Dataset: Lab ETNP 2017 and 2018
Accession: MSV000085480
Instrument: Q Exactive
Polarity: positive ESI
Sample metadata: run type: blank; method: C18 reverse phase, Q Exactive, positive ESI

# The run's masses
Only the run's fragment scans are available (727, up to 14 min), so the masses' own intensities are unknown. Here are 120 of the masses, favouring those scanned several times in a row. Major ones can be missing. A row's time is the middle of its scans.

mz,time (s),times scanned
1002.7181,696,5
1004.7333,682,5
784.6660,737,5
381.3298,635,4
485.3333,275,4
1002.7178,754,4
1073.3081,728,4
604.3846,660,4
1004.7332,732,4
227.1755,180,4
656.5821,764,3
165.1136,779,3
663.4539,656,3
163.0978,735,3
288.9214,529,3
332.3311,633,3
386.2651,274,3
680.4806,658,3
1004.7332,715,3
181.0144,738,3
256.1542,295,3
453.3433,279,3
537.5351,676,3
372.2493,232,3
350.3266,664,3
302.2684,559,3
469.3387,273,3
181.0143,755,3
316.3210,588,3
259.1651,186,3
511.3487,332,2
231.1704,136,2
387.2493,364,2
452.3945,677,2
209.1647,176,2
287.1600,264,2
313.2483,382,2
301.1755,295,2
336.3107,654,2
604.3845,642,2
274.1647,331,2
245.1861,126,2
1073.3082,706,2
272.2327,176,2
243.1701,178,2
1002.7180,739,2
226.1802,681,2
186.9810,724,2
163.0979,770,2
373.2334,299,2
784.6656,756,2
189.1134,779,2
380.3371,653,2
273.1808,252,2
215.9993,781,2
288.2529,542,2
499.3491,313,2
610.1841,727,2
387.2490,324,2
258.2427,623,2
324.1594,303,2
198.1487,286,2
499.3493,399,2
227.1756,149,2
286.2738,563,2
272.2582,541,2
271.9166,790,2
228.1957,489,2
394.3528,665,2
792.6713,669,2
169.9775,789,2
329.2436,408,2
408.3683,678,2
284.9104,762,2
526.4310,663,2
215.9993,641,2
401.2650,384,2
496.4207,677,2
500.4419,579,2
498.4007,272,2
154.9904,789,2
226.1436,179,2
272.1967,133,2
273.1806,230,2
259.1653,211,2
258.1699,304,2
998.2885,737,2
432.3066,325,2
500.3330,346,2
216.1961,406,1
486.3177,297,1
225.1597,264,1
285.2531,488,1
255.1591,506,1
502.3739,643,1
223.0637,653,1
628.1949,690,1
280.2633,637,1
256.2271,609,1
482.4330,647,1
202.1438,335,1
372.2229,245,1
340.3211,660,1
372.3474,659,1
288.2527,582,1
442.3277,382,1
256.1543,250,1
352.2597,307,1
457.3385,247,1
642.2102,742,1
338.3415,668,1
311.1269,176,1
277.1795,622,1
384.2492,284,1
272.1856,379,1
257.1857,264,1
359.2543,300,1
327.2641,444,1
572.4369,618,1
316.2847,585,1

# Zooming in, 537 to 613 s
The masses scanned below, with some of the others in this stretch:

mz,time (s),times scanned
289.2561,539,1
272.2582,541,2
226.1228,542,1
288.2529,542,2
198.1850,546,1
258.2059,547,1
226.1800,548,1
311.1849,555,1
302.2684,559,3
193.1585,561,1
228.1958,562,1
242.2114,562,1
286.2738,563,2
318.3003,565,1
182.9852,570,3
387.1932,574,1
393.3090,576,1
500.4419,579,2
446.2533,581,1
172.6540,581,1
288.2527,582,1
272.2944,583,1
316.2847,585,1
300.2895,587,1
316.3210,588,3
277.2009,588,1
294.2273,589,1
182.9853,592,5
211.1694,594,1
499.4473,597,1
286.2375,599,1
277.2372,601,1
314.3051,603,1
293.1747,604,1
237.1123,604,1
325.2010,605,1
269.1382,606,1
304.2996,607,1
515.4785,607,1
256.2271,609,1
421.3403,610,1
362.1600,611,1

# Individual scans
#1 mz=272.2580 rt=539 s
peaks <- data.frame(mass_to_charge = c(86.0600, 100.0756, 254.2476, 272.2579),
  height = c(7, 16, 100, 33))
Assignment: Neutral losses: H2O to 254.2476. Ion C16H34NO2+, likely [M+H]+ of C16H33NO2; structure open.
Candidates for C16H33NO2 [M+H]+, with the chance of each:
CCCCCCCCCCCCN1CCOC(O)C1 (in silico): 11%
none of these: 89%

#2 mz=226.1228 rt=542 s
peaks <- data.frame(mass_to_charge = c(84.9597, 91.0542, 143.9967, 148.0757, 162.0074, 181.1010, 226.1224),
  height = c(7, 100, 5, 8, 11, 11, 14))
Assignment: The ion is C15H16NO+.

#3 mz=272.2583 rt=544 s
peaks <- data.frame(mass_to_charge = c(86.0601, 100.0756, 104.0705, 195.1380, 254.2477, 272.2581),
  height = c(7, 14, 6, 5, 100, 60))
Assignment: Ion C16H34NO2+, likely [M+H]+ of C16H33NO2; structure open.
Candidates for C16H33NO2 [M+H]+, with the chance of each:
CCCCCCCCCCCCN1CCOC(O)C1 (in silico): 11%
none of these: 89%

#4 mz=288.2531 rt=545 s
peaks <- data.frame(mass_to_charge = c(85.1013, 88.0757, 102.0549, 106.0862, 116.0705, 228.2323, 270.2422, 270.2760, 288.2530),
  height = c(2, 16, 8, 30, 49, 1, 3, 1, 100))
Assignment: [M+H]+ of C16H33NO3; a weak lead is 2-(dodecylamino)-3-hydroxybutanoic acid, CCCCCCCCCCCCNC(C(=O)O)C(C)O or something close to it.

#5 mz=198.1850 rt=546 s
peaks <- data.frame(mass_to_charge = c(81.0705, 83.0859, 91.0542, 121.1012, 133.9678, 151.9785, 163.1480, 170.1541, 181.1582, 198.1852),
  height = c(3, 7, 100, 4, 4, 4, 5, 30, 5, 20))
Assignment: Ion C12H24NO+, likely [M+H]+ of C12H23NO; structure open.
Candidates for C12H23NO [M+H]+, with the chance of each:
Azacyclotridecan-2-one, O=C1CCCCCCCCCCCN1: 17%
none of these: 83%

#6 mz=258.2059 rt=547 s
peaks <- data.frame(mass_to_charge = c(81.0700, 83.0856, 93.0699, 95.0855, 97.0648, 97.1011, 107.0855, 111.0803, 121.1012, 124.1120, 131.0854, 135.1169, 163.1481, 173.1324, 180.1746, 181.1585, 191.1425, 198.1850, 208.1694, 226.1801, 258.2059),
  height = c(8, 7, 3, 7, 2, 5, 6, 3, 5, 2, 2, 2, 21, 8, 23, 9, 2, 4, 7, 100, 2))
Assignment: The ion is C14H28NO3+. Likely class: Fatty Acyls.

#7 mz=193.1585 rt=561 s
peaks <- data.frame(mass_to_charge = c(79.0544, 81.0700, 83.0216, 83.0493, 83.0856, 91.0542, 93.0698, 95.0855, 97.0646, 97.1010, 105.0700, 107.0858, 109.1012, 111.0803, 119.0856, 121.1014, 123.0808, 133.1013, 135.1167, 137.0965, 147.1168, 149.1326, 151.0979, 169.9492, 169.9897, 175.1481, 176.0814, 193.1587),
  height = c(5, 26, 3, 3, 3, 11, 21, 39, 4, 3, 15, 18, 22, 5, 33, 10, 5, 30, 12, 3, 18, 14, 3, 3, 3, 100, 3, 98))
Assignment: The ion is C13H21O+. May be an in-source fragment.

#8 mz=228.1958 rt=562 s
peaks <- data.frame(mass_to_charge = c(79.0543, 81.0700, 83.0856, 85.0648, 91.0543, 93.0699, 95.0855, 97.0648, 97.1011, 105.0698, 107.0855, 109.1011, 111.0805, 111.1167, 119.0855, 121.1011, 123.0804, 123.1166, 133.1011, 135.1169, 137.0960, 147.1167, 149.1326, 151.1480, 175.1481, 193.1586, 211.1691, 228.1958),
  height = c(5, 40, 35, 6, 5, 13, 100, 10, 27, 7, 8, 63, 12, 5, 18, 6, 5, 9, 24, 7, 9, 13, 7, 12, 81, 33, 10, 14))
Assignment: The ion is C13H26NO2+.

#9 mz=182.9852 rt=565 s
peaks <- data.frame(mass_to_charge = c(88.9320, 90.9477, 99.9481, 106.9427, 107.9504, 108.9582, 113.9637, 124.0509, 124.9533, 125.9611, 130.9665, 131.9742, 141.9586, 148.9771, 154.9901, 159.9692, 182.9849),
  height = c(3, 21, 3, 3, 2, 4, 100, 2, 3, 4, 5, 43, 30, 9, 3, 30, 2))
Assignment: Likely inorganic or metal-containing ion.

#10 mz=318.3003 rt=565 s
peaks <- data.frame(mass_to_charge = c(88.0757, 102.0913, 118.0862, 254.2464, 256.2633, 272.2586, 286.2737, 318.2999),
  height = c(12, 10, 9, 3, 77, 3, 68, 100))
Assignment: The ion is C18H40NO3+.

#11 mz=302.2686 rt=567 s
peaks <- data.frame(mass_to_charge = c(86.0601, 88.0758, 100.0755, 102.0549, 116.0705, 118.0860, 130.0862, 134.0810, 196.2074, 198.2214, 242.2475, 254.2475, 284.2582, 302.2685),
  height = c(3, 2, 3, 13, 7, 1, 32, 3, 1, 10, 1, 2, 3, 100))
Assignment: The ion is C17H36NO3+.
Candidates for C17H35NO3 [M+H]+, with the chance of each:
CCCCCCCCCCCCN1CC(O)C(O)C1CO (in silico): 10%
none of these: 90%

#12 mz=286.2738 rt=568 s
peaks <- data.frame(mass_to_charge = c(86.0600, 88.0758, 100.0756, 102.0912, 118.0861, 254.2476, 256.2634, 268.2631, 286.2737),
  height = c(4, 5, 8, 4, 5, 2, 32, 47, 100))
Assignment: The ion is C17H36NO2+.

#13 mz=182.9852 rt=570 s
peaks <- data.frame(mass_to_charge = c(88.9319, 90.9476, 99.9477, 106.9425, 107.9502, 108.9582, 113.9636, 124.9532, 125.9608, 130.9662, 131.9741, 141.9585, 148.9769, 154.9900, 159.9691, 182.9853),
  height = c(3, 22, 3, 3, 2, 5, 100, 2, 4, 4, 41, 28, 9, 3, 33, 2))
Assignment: Reads as iron adduct ion (FeC5H7N2O2+).

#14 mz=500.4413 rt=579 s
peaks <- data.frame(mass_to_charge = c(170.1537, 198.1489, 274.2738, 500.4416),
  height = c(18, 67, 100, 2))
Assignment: Fragments with one fitting formula: 170.1537 C10H20NO+. Candidate ion formulas, none certain: C28H58N3O4+ 0.22.

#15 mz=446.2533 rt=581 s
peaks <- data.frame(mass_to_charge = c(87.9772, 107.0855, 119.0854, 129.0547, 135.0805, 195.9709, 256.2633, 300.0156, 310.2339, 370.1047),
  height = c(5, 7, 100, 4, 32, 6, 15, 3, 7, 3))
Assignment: Ion C25H36NO6+, likely [M+NH4]+ of C25H32O6; structure open.
Candidates for C25H32O6 [M+NH4]+, with the chance of each:
Cc1ccc(C2OC(C(O)CO)C3OC(c4ccc(C)c(C)c4)OC(C)C3O2)cc1C: 13%
Cc1ccc(C2OC3COC(c4ccc(C(C)C)cc4)OC3C(C(O)CO)O2)cc1C: 9%
Cc1ccc(C2OCC3OC(c4ccc(C(C)C)cc4)OC(C(O)CO)C3O2)cc1C: 5%
none of these: 73%

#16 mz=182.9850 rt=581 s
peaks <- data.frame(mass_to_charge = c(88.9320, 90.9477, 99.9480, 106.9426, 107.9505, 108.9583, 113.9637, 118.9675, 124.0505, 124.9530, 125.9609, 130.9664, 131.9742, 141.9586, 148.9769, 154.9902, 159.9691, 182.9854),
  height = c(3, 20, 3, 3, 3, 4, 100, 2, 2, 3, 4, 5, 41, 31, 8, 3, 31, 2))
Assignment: Likely inorganic or metal-containing ion.

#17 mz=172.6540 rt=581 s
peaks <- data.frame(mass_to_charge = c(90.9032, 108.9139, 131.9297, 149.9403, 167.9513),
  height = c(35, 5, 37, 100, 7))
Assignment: Likely inorganic or metal-containing ion.

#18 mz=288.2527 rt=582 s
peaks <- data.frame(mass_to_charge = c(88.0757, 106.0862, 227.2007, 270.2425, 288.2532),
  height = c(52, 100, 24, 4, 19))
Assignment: [M+H]+ of C16H33NO3: Lauryl diethanolamide, CCCCCCCCCCCC(=O)N(CCO)CCO, or an isomer much like it. Likely class: Fatty Acyls.
Candidates for C16H33NO3 [M+H]+, with the chance of each:
Lauryl diethanolamide, CCCCCCCCCCCC(=O)N(CCO)CCO: 16%
none of these: 84%

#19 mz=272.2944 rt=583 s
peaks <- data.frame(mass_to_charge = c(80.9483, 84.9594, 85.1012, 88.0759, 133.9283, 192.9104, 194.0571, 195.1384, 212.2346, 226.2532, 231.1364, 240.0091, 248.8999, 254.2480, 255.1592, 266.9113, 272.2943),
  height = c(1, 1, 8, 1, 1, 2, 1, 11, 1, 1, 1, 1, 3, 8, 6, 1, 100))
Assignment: Fragments with one fitting formula: 88.0759 C4H10NO+, 85.1012 C6H13+.

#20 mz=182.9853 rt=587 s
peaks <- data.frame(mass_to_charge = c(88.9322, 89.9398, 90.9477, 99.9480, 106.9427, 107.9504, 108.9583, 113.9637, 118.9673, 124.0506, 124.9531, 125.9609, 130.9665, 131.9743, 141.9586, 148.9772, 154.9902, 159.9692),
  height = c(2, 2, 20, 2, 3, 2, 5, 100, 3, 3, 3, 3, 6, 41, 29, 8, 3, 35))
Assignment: Likely inorganic or metal-containing ion.

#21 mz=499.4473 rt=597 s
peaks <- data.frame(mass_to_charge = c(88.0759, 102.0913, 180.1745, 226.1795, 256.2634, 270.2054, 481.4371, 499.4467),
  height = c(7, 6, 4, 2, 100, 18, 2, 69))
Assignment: Ion C29H59N2O4+; neutral C29H58N2O4, RDBE 2; structure open.

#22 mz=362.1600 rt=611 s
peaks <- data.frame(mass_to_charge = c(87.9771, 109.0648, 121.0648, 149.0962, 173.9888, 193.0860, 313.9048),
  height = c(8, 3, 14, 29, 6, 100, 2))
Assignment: Ion C19H24NO6+, likely [M+NH4]+ of C19H20O6; structure open.
Candidates for C19H20O6 [M+NH4]+, with the chance of each:
COC(=O)Oc1ccc(C(C)(C)c2ccc(OC(=O)OC)cc2)cc1: 21%
none of these: 79%

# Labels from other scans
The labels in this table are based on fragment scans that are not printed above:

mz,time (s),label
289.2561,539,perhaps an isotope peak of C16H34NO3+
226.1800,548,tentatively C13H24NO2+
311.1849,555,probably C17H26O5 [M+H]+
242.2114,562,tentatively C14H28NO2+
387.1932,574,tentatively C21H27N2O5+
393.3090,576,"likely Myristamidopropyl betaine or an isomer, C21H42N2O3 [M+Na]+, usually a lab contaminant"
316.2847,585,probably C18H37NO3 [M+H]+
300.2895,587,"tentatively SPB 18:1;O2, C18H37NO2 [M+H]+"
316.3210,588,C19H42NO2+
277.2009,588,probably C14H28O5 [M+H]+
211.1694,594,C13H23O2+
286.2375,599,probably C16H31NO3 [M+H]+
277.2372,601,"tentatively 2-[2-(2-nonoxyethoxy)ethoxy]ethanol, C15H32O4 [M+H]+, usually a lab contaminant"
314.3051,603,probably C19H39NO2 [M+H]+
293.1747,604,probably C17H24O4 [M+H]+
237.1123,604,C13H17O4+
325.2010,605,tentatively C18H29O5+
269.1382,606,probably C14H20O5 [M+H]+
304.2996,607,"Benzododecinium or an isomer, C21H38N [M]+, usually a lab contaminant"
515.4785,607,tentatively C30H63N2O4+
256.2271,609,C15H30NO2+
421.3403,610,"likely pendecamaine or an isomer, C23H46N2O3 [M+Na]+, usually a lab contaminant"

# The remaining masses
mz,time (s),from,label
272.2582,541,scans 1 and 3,probably C16H33NO2 [M+H]+
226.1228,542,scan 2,C15H16NO+
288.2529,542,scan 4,"tentatively 2-(dodecylamino)-3-hydroxybutanoic acid or an isomer, C16H33NO3 [M+H]+"
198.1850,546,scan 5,probably C12H23NO [M+H]+
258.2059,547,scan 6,C14H28NO3+
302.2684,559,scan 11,C17H36NO3+
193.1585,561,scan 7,C13H21O+
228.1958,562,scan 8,C13H26NO2+
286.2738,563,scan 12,C17H36NO2+
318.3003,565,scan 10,C18H40NO3+
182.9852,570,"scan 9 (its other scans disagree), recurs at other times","probably an inorganic or metal-containing ion (perhaps background, or a peak's tail)"
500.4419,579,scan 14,unknown
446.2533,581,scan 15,probably C25H32O6 [M+NH4]+
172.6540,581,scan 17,probably an inorganic or metal-containing ion
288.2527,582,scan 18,"Lauryl diethanolamide or an isomer, C16H33NO3 [M+H]+, usually a lab contaminant"
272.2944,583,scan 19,unknown
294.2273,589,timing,probably [M+NH4]+ of the molecule that gives 277.2009 (C14H28O5)
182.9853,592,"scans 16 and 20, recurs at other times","probably an inorganic or metal-containing ion (perhaps background, or a peak's tail)"
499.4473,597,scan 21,C29H59N2O4+
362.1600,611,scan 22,probably C19H20O6 [M+NH4]+

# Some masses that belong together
- At 588 s, 2 masses probably come from one molecule, C14H28O5: 277.2009 [M+H]+ and 294.2273 [M+NH4]+.